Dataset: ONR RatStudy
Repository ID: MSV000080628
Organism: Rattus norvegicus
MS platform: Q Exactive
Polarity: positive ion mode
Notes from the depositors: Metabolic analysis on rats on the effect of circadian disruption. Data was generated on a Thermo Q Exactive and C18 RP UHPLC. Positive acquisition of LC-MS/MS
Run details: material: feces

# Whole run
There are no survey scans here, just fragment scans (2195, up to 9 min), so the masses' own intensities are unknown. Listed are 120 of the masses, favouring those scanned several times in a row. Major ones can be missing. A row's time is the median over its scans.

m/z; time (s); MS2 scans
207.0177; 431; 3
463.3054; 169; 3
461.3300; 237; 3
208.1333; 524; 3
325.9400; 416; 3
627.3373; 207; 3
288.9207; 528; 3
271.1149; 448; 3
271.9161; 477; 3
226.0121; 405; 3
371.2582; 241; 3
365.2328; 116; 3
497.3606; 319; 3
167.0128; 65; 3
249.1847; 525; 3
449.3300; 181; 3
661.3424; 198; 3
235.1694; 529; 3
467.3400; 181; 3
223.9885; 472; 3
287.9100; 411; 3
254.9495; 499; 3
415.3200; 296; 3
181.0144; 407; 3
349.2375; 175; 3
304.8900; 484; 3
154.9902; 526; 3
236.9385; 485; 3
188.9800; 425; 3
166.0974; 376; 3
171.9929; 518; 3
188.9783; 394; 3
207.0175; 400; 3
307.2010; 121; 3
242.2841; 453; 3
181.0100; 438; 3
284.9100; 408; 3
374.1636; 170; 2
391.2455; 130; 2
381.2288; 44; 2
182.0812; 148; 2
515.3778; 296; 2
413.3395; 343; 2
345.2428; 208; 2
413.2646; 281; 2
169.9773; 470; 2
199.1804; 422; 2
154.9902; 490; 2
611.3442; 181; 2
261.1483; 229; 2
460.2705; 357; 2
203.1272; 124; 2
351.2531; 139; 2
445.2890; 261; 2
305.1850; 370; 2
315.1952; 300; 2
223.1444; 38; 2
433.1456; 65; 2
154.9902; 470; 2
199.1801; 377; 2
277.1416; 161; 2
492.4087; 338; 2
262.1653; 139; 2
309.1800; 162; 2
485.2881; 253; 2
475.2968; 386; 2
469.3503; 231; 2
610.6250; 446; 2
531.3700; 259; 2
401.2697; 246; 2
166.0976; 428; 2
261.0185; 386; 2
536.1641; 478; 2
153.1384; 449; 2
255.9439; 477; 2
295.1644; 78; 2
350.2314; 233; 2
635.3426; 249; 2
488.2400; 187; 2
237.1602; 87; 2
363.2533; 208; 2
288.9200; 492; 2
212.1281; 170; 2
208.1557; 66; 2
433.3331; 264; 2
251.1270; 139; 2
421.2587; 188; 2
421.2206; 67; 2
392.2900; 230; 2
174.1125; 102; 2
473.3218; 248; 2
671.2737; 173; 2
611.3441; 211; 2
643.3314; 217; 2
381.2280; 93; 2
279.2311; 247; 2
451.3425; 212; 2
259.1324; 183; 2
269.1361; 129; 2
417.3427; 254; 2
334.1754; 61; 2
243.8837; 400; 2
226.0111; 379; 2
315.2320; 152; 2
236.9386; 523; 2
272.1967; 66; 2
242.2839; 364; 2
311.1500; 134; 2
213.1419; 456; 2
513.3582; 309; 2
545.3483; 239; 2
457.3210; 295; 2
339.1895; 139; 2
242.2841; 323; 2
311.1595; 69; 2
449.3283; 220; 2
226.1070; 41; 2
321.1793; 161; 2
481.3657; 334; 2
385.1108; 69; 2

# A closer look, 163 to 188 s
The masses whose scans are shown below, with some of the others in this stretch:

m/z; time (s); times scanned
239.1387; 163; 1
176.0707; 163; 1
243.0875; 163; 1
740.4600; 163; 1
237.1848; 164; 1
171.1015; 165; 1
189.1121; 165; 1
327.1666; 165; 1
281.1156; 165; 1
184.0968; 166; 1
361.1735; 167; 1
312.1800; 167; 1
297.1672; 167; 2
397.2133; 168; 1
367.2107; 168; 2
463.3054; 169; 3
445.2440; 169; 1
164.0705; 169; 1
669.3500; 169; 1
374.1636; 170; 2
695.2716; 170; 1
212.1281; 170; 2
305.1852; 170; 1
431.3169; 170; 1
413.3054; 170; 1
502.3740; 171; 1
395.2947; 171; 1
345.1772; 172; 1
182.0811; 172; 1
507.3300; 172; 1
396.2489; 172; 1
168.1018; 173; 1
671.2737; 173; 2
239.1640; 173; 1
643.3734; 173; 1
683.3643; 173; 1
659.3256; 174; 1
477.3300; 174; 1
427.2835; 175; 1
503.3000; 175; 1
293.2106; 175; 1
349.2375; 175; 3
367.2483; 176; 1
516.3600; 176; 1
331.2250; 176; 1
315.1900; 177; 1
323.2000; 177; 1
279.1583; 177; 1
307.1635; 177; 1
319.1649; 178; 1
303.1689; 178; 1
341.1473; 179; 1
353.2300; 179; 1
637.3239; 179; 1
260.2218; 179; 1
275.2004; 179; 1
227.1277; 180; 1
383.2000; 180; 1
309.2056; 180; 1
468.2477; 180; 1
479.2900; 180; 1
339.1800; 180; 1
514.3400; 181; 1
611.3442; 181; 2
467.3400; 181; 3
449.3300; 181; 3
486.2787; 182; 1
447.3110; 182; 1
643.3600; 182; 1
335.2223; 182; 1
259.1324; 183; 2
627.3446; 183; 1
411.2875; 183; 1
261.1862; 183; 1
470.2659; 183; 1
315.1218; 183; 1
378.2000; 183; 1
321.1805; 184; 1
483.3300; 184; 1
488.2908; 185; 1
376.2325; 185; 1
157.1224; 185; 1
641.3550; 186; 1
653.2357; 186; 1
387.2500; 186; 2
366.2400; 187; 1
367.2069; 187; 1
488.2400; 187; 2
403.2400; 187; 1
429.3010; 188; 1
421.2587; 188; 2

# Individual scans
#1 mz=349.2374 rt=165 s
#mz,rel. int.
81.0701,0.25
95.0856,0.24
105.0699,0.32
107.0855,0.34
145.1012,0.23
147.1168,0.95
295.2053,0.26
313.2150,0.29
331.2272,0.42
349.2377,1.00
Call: Tentatively Alfadolone, CC12CC(=O)C3C(CCC4CC(O)CCC43C)C1CCC2C(=O)CO or a related isomer (C21H32O4, [M+H]+).
Peak assignments:
- 81.0701 = C6H9+
- 95.0856 = C7H11+
- 105.0699 = C8H9+
- 107.0855 = C8H11+
- 145.1012 = C11H13+
- 147.1168 = C11H15+
- 295.2053 = C21H27O+ (loss of 3 H2O)
- 313.2150 = C21H29O2+ (loss of 2 H2O)
- 331.2272 = C21H31O3+ (loss of H2O)
- 349.2377 = precursor
Chance of each structure for C21H32O4 [M+H]+:
- Alfadolone, CC12CC(=O)C3C(CCC4CC(O)CCC43C)C1CCC2C(=O)CO 0.46
- CC(=O)C1(O)CCC2C3CCC4CC(O)CCC4(C)C3C(=O)CC21C 0.20
- CC(=O)C1CCC2C3CCC4CC(O)C(O)CC4(C)C3C(=O)CC12C 0.07
- other 0.27

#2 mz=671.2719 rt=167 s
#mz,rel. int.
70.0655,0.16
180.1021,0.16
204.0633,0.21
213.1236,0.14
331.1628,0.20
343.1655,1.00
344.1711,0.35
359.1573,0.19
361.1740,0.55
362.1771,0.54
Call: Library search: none. No confident formula. Small ions: 70.0655 C4H8N+. Possible markers: 70.0655 (proline immonium).

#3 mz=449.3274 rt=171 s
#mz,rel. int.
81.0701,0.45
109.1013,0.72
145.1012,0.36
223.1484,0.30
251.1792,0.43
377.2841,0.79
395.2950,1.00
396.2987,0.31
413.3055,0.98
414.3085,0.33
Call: Ion formula C27H45O5+; adduct and structure open.
Peak assignments:
- 81.0701 = C6H9+
- 109.1013 = C8H13+
- 145.1012 = C11H13+
- 223.1484 = C17H19+
- 377.2841 = C27H37O+
- 395.2950 = C27H39O2+ (loss of 3 H2O)
- 413.3055 = C27H41O3+ (loss of 2 H2O)

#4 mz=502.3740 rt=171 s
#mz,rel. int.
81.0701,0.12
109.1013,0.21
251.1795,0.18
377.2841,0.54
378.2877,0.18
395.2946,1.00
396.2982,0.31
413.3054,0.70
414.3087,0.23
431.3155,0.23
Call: C27H52NO7+; most likely C27H48O7 as [M+NH4]+. No structure assigned.

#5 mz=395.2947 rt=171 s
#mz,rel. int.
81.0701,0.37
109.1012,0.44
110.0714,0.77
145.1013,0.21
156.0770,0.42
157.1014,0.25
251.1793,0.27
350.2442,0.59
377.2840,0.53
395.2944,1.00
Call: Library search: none. No confident formula. Mass differences fit H2O to 377.2840. Small ions: 157.1014 C12H13+, 145.1013 C11H13+, 109.1012 C8H13+, 81.0701 C6H9+.

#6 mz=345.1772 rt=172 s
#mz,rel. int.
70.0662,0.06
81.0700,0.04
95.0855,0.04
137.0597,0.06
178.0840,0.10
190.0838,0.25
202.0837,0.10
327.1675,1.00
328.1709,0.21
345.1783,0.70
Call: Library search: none. Ranked ion formulas (unconfirmed): C14H25N4O6+ 0.40. Mass differences fit H2O to 327.1675. Small ions: 70.0662 C4H8N+.

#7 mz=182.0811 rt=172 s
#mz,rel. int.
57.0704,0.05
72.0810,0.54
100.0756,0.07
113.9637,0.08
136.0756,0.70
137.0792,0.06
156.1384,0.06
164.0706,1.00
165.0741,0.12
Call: Ion formula C9H12NO3+; adduct and structure open.
Peak assignments:
- 57.0704 = C4H9+ (loss of C5H3NO3)
- 100.0756 = C5H10NO+ (loss of C4H2O2)
- 136.0756 = C8H10NO+ (loss of CH2O2)
- 164.0706 = C9H10NO2+ (loss of H2O)

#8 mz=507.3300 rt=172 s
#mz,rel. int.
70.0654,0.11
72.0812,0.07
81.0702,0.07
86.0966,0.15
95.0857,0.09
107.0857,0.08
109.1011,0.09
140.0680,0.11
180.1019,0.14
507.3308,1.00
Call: Comes out with scan 4, and together they fit one molecule, C27H48O7, as [M+NH4]+ there and [M+Na]+ here. From this scan alone: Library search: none. No confident formula. Small ions: 109.1011 C8H13+, 107.0857 C8H11+, 95.0857 C7H11+, 86.0966 C5H12N+, 81.0702 C6H9+, 72.0812 C4H10N+, 70.0654 C4H8N+. Possible markers: 86.0966 (leucine or isoleucine immonium), 70.0654 (proline immonium).

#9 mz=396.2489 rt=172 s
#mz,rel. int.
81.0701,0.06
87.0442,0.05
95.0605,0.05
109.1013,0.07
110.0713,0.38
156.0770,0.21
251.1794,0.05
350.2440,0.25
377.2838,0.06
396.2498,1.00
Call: C20H34N3O5+; most likely C20H33N3O5 as [M+H]+. No structure assigned.
Peak assignments:
- 81.0701 = C6H9+
- 87.0442 = C4H7O2+
- 95.0605 = C5H7N2+
- 109.1013 = C8H13+
- 110.0713 = C5H8N3+
- 156.0770 = C6H10N3O2+
- 251.1794 = C19H23+
- 350.2440 = C19H32N3O3+ (loss of CH2O2)
- 396.2498 = precursor
Chance of each structure for C20H33N3O5 [M+H]+:
- O=C(O)CCCCCCCCCCCCC(=O)NC(Cc1cnc[nH]1)C(=O)O (in silico) 0.13
- CCCCCCCCCCOC(=O)CCC(=O)NC(Cc1cnc[nH]1)C(=O)O (in silico) 0.03
- other 0.84

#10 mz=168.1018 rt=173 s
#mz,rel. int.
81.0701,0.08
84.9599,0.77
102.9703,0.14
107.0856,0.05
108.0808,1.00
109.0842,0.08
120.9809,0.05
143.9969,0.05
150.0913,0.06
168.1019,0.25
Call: Ion formula probably C9H14NO2+.
Peak assignments:
- 81.0701 = C6H9+ (loss of C3H5NO2)
- 107.0856 = C8H11+ (loss of CH3NO2)
- 108.0808 = C7H10N+ (loss of C2H4O2)
- 150.0913 = C9H12NO+ (loss of H2O)
- 168.1019 = precursor

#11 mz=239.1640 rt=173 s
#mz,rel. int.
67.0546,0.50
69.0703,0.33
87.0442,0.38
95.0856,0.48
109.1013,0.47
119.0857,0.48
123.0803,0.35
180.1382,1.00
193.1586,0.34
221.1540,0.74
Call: Ion formula C14H23O3+; adduct and structure open.
Peak assignments:
- 67.0546 = C5H7+ (loss of C9H16O3)
- 69.0703 = C5H9+ (loss of C9H14O3)
- 87.0442 = C4H7O2+ (loss of C10H16O)
- 95.0856 = C7H11+ (loss of C7H12O3)
- 109.1013 = C8H13+ (loss of C6H10O3)
- 119.0857 = C9H11+ (loss of C5H12O3)
- 123.0803 = C8H11O+ (loss of C6H12O2)
- 193.1586 = C13H21O+ (loss of CH2O2)
- 221.1540 = C14H21O2+ (loss of H2O)

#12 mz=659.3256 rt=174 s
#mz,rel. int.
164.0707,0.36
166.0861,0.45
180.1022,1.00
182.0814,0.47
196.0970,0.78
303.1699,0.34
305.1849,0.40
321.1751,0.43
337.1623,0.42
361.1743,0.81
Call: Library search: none. No confident formula.

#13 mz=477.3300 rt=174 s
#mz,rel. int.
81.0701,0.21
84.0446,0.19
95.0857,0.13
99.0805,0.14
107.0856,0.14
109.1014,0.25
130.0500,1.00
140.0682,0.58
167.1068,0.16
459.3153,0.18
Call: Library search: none. No confident formula. Small ions: 130.0500 C5H8NO3+, 109.1014 C8H13+, 107.0856 C8H11+, 95.0857 C7H11+, 84.0446 C4H6NO+, 81.0701 C6H9+. Possible markers: 84.0446 (glutamate or glutamine fragment).

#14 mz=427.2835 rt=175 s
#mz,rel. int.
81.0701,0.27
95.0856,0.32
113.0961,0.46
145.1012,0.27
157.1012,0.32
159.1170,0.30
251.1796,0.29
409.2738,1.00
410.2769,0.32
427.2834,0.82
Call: Ion formula C27H39O4+; adduct and structure open.
Peak assignments:
- 81.0701 = C6H9+
- 95.0856 = C7H11+
- 113.0961 = C7H13O+
- 145.1012 = C11H13+
- 157.1012 = C12H13+
- 159.1170 = C12H15+
- 251.1796 = C19H23+ (loss of C8H16O4)
- 409.2738 = C27H37O3+ (loss of H2O)
- 427.2834 = precursor

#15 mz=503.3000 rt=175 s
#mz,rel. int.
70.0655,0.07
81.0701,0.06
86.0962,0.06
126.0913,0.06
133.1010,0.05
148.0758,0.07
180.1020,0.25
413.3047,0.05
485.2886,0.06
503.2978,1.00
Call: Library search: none. No confident formula. Mass differences fit H2O to 485.2886. Small ions: 133.1010 C10H13+, 86.0962 C5H12N+, 81.0701 C6H9+, 70.0655 C4H8N+. Possible markers: 86.0962 (leucine or isoleucine immonium), 70.0655 (proline immonium).

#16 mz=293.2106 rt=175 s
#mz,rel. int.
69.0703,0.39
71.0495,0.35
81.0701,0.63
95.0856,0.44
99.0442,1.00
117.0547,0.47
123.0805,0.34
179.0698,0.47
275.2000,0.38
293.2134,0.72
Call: Ion formula C18H29O3+; adduct and structure open.
Peak assignments:
- 69.0703 = C5H9+
- 71.0495 = C4H7O+
- 81.0701 = C6H9+
- 95.0856 = C7H11+ (loss of C11H18O3)
- 99.0442 = C5H7O2+ (loss of C13H22O)
- 117.0547 = C5H9O3+ (loss of C13H20)
- 123.0805 = C8H11O+ (loss of C10H18O2)
- 179.0698 = C10H11O3+ (loss of C8H18)
- 275.2000 = C18H27O2+ (loss of H2O)
- 293.2134 = precursor

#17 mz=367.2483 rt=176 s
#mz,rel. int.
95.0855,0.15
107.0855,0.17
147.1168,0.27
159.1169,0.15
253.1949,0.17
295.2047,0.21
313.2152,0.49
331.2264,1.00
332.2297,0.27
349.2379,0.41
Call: C21H35O5+; most likely C21H34O5 as [M+H]+. No structure assigned. Class: Steroids and steroid derivatives.
Peak assignments:
- 95.0855 = C7H11+
- 107.0855 = C8H11+
- 147.1168 = C11H15+
- 159.1169 = C12H15+
- 253.1949 = C19H25+
- 295.2047 = C21H27O+
- 313.2152 = C21H29O2+ (loss of 3 H2O)
- 331.2264 = C21H31O3+ (loss of 2 H2O)
- 349.2379 = C21H33O4+ (loss of H2O)
Chance of each structure for C21H34O5 [M+H]+:
- Cortolone, CC12CCC(O)CC1CCC1C2C(=O)CC2(C)C1CCC2(O)C(O)CO 0.36
- CC12CC(=O)C3C(CCC4C(O)C(O)CCC43C)C1CCC2C(O)CO (in silico) 0.03
- other 0.61

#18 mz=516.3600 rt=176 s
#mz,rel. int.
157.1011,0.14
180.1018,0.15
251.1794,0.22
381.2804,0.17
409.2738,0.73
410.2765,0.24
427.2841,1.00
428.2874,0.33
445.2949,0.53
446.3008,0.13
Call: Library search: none. No confident formula. Small ions: 157.1011 C12H13+.

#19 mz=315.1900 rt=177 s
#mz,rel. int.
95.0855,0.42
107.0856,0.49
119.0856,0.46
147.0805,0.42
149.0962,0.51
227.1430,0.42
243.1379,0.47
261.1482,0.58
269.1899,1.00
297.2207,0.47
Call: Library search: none. No confident formula. Small ions: 119.0856 C9H11+, 107.0856 C8H11+, 95.0855 C7H11+.

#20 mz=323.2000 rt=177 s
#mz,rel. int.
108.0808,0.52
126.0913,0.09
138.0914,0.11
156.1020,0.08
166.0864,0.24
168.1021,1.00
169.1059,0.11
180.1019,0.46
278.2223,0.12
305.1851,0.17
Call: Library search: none. No confident formula. Small ions: 108.0808 C7H10N+.

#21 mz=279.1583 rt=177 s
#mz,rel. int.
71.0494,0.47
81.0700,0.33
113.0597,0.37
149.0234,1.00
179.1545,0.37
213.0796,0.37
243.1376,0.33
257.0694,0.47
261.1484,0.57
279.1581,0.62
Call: C16H23O4+; most likely C16H22O4 as [M+H]+. No structure assigned.
Peak assignments:
- 71.0494 = C4H7O+
- 81.0700 = C6H9+ (loss of C10H14O4)
- 113.0597 = C6H9O2+ (loss of C10H14O2)
- 149.0234 = C8H5O3+ (loss of C8H18O)
- 243.1376 = C16H19O2+ (loss of 2 H2O)
- 261.1484 = C16H21O3+ (loss of H2O)
- 279.1581 = precursor

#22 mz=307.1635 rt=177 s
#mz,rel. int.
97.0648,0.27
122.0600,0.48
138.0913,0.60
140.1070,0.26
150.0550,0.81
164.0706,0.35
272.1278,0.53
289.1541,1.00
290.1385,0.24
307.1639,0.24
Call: Ion formula C16H23N2O4+; adduct and structure open.
Peak assignments:
- 97.0648 = C6H9O+
- 122.0600 = C7H8NO+ (loss of C9H15NO3)
- 138.0913 = C8H12NO+ (loss of C8H11NO3)
- 140.1070 = C8H14NO+ (loss of C8H9NO3)
- 150.0550 = C8H8NO2+ (loss of C8H15NO2)
- 164.0706 = C9H10NO2+ (loss of C7H13NO2)
- 272.1278 = C16H18NO3+ (loss of H2O + NH3)
- 289.1541 = C16H21N2O3+ (loss of H2O)
- 290.1385 = C16H20NO4+ (loss of NH3)
- 307.1639 = precursor

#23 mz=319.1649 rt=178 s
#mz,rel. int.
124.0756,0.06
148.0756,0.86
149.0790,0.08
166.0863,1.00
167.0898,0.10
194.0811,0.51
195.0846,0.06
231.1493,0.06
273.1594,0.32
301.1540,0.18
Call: C17H23N2O4+; most likely C17H22N2O4 as [M+H]+. No structure assigned.
Peak assignments:
- 124.0756 = C7H10NO+ (loss of C10H13NO3)
- 148.0756 = C9H10NO+ (loss of C8H13NO3)
- 166.0863 = C9H12NO2+ (loss of C8H11NO2)
- 194.0811 = C10H12NO3+ (loss of C7H11NO)
- 231.1493 = C14H19N2O+ (loss of C3H4O3)
- 273.1594 = C16H21N2O2+ (loss of CH2O2)
- 301.1540 = C17H21N2O3+ (loss of H2O)

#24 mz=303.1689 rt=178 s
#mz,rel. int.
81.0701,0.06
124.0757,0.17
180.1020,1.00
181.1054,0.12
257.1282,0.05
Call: Ion formula probably C17H23N2O3+.
Peak assignments:
- 81.0701 = C6H9+
- 124.0757 = C7H10NO+ (loss of C10H13NO2)
- 180.1020 = C10H14NO2+ (loss of C7H9NO)
- 257.1282 = C15H17N2O2+ (loss of C2H6O)

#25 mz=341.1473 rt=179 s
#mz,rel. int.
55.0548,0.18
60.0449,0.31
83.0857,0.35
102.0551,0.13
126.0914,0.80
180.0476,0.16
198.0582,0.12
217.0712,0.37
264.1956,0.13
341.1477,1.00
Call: Comes out with scan 23, and the two masses fit one molecule, C17H22N2O4, as [M+H]+ there and [M+Na]+ here. The ion is then C17H22N2NaO4+.
Peak assignments:
- 55.0548 = C4H7+
- 60.0449 = C2H6NO+
- 83.0857 = C6H11+
- 102.0551 = C4H8NO2+
- 126.0914 = C7H12NO+
- 217.0712 = C10H12NNaO3+•
- 341.1477 = precursor

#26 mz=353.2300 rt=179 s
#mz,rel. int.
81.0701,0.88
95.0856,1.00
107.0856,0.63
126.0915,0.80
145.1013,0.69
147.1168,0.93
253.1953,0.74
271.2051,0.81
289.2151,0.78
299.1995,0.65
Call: C20H33O5+; most likely C20H32O5 as [M+H]+. No structure assigned.
Peak assignments:
- 81.0701 = C6H9+
- 95.0856 = C7H11+
- 107.0856 = C8H11+
- 145.1013 = C11H13+
- 147.1168 = C11H15+
- 253.1953 = C19H25+
- 271.2051 = C19H27O+
- 289.2151 = C19H29O2+ (loss of CH2O2 + H2O)
- 299.1995 = C20H27O2+ (loss of 3 H2O)

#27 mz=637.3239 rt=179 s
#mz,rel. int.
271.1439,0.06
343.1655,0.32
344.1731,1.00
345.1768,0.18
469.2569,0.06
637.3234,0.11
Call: C34H45N4O8+; most likely C17H22N2O4 as [2M+H]+. No structure assigned. This ion alone may not settle the call.
Peak assignments:
- 271.1439 = C16H19N2O2+
- 343.1655 = C19H23N2O4+
- 344.1731 = C19H24N2O4+•
- 637.3234 = precursor

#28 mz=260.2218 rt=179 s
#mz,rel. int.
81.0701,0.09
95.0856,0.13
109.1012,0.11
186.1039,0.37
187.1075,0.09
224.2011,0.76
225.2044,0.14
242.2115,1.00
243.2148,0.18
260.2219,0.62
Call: C14H30NO3+; most likely C14H29NO3 as [M+H]+. No structure assigned. Class: Fatty Acyls.
Peak assignments:
- 81.0701 = C6H9+
- 95.0856 = C7H11+
- 109.1012 = C8H13+
- 224.2011 = C14H26NO+ (loss of 2 H2O)
- 242.2115 = C14H28NO2+ (loss of H2O)
- 260.2219 = precursor

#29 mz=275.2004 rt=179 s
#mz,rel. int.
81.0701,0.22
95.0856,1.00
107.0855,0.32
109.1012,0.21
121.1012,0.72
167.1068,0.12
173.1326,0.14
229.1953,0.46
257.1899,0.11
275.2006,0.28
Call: Ion formula C18H27O2+; adduct and structure open.
Peak assignments:
- 81.0701 = C6H9+ (loss of C12H18O2)
- 95.0856 = C7H11+ (loss of C11H16O2)
- 107.0855 = C8H11+ (loss of C10H16O2)
- 109.1012 = C8H13+ (loss of C10H14O2)
- 167.1068 = C10H15O2+ (loss of C8H12)
- 173.1326 = C13H17+ (loss of C5H10O2)
- 229.1953 = C17H25+ (loss of CH2O2)
- 257.1899 = C18H25O+ (loss of H2O)
- 275.2006 = precursor

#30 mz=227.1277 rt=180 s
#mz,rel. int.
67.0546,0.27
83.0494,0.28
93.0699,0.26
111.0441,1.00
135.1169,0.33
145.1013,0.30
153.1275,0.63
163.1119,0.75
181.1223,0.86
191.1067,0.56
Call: C12H19O4+; most likely C12H18O4 as [M+H]+. No structure assigned.
Peak assignments:
- 67.0546 = C5H7+ (loss of C7H12O4)
- 83.0494 = C5H7O+ (loss of C7H12O3)
- 93.0699 = C7H9+ (loss of C5H10O4)
- 111.0441 = C6H7O2+ (loss of C6H12O2)
- 135.1169 = C10H15+ (loss of C2H4O4)
- 145.1013 = C11H13+
- 153.1275 = C10H17O+ (loss of C2H2O3)
- 163.1119 = C11H15O+ (loss of CH2O2 + H2O)
- 181.1223 = C11H17O2+ (loss of CH2O2)
- 191.1067 = C12H15O2+ (loss of 2 H2O)

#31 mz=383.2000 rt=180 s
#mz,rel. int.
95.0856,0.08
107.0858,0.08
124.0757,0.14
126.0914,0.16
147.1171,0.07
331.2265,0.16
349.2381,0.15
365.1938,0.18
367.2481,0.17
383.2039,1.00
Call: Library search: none. No confident formula. Small ions: 147.1171 C11H15+, 107.0858 C8H11+, 95.0856 C7H11+.

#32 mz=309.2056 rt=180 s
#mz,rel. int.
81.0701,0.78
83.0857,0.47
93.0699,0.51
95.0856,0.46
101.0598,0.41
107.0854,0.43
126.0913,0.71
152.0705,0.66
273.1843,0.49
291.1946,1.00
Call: Ion formula C18H29O4+; adduct and structure open.
Peak assignments:
- 81.0701 = C6H9+
- 83.0857 = C6H11+
- 93.0699 = C7H9+
- 95.0856 = C7H11+
- 101.0598 = C5H9O2+
- 107.0854 = C8H11+
- 273.1843 = C18H25O2+ (loss of 2 H2O)
- 291.1946 = C18H27O3+ (loss of H2O)

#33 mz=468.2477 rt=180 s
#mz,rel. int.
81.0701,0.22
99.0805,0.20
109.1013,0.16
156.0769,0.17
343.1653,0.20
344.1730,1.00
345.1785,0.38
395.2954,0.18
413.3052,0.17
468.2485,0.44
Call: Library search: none. No confident formula. Small ions: 109.1013 C8H13+, 81.0701 C6H9+.

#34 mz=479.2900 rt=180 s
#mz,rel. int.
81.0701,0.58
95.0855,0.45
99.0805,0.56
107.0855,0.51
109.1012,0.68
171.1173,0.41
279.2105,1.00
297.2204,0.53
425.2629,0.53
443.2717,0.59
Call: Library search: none. Ranked ion formulas (unconfirmed): C29H39N2O4+ 0.88. Top candidate: [M+H]+ of C29H38N2O4. Assuming C29H39N2O4+: fragment formulas: 443.2717 C29H35N2O2+, 297.2204 C21H29O+, 279.2105 C21H27+, 171.1173 C13H15+, 109.1012 C8H13+, 107.0855 C8H11+, 99.0805 C6H11O+, 95.0855 C7H11+, 81.0701 C6H9+.

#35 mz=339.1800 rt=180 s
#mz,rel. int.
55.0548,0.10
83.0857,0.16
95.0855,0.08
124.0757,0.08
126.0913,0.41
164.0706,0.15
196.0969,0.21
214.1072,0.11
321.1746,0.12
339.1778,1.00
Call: Ion formula probably C18H27O6+. This ion alone may not settle the call.

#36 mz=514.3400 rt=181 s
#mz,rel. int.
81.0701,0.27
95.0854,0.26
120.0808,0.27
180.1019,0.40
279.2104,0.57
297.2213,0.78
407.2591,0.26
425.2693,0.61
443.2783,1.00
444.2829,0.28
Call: Ion formula probably C27H48NO8+.
Peak assignments:
- 81.0701 = C6H9+
- 95.0854 = C7H11+
- 180.1019 = C10H14NO2+
- 279.2104 = C21H27+
- 425.2693 = C27H37O4+
- 443.2783 = C27H39O5+

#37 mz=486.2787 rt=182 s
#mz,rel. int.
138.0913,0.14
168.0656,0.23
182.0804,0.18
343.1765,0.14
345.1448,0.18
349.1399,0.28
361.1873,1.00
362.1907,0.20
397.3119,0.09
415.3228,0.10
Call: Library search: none. No confident formula.

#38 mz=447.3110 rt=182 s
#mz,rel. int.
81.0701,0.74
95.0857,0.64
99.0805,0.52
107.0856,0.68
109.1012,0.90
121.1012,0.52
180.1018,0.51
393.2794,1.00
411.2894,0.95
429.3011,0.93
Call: Ion formula C27H43O5+; adduct and structure open.
Peak assignments:
- 81.0701 = C6H9+
- 95.0857 = C7H11+
- 99.0805 = C6H11O+
- 107.0856 = C8H11+
- 109.1012 = C8H13+
- 393.2794 = C27H37O2+ (loss of 3 H2O)
- 411.2894 = C27H39O3+ (loss of 2 H2O)
- 429.3011 = C27H41O4+ (loss of H2O)

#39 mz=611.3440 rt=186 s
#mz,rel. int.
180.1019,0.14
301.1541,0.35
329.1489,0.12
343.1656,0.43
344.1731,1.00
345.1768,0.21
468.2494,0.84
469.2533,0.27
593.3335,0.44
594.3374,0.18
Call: C33H47N4O7+; most likely C33H46N4O7 as [M+H]+. No structure assigned.
Peak assignments:
- 180.1019 = C10H14NO2+
- 301.1541 = C17H21N2O3+
- 329.1489 = C18H21N2O4+
- 343.1656 = C19H23N2O4+
- 344.1731 = C19H24N2O4+•
- 468.2494 = C26H34N3O5+ (loss of C7H13NO2)
- 593.3335 = C33H45N4O6+ (loss of H2O)

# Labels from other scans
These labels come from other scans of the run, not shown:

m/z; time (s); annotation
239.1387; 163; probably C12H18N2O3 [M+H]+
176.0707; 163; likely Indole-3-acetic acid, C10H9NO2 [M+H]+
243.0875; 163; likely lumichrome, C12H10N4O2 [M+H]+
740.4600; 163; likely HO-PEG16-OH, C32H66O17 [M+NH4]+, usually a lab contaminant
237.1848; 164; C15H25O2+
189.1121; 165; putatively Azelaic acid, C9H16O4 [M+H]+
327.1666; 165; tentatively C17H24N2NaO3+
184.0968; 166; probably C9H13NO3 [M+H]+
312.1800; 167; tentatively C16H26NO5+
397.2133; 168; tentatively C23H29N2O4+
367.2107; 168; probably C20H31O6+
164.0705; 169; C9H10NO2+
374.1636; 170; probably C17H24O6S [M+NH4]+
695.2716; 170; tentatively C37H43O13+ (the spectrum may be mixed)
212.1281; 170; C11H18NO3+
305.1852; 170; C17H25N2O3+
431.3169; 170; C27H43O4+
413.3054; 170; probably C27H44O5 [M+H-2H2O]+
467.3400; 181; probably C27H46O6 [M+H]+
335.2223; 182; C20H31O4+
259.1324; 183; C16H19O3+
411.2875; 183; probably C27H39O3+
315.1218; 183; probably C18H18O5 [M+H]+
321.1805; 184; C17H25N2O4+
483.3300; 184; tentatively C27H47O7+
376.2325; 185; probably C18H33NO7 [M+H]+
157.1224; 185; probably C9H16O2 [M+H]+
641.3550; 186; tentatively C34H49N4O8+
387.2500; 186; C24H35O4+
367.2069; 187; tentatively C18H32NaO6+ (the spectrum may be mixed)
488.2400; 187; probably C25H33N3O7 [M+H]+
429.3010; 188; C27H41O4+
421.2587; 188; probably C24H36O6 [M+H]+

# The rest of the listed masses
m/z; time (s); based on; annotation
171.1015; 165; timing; probably [M+H-H2O]+ of the molecule that gives 189.1121 (putatively Azelaic acid)
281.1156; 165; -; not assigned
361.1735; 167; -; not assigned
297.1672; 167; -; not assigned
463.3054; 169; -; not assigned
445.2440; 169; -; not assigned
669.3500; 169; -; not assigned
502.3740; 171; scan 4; probably C27H48O7 [M+NH4]+
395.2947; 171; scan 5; not assigned
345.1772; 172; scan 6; not assigned
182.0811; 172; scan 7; C9H12NO3+
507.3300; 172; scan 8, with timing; probably [M+Na]+ of the molecule that gives 502.3740 (C27H48O7)
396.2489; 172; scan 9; probably C20H33N3O5 [M+H]+
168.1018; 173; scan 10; tentatively C9H14NO2+
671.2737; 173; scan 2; not assigned
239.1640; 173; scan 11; C14H23O3+
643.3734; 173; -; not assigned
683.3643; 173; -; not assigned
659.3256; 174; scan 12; not assigned
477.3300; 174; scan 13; not assigned
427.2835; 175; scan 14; C27H39O4+
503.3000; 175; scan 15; not assigned
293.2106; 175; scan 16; C18H29O3+
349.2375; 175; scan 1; tentatively Alfadolone or an isomer, C21H32O4 [M+H]+
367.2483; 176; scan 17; probably C21H34O5 [M+H]+
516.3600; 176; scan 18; not assigned
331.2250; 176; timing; probably [M+H-H2O]+ of the molecule that gives 349.2375 (tentatively Alfadolone or an isomer)
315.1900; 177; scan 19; not assigned
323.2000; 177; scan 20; not assigned
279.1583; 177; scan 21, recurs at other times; probably C16H22O4 [M+H]+ (perhaps background, or a peak's tail)
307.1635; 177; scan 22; C16H23N2O4+
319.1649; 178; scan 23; probably C17H22N2O4 [M+H]+
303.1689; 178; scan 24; tentatively C17H23N2O3+
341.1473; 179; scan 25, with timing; probably [M+Na]+ of the molecule that gives 319.1649 (C17H22N2O4)
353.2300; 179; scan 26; probably C20H32O5 [M+H]+
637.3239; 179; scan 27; probably C17H22N2O4 [2M+H]+
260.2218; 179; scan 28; probably C14H29NO3 [M+H]+
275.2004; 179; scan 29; C18H27O2+
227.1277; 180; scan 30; probably C12H18O4 [M+H]+
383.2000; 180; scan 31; not assigned
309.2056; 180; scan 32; C18H29O4+
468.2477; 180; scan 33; not assigned
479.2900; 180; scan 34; not assigned
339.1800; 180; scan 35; tentatively C18H27O6+
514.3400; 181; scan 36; tentatively C27H48NO8+
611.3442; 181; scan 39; probably C33H46N4O7 [M+H]+
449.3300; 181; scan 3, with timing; probably [M+H-H2O]+ of the molecule that gives 467.3400 (C27H46O6)
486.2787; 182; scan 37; not assigned
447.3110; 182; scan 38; C27H43O5+
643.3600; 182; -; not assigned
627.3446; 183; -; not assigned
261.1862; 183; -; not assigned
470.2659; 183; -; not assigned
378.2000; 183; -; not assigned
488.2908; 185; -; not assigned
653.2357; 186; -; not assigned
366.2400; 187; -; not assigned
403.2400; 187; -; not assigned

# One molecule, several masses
- At 165 s, 2 masses probably come from one molecule, putatively Azelaic acid (C9H16O4): 189.1121 [M+H]+ and 171.1015 [M+H-H2O]+.
- At 171 s, 2 masses probably come from one molecule, C27H48O7: 502.3740 [M+NH4]+ and 507.3300 [M+Na]+.
- At 175 s, 2 masses probably come from one molecule, tentatively Alfadolone or an isomer (C21H32O4): 349.2375 [M+H]+ and 331.2250 [M+H-H2O]+.
- At 178 s, 2 masses probably come from one molecule, C17H22N2O4: 319.1649 [M+H]+ and 341.1473 [M+Na]+.
- At 181 s, 2 masses probably come from one molecule, C27H46O6: 467.3400 [M+H]+ and 449.3300 [M+H-H2O]+.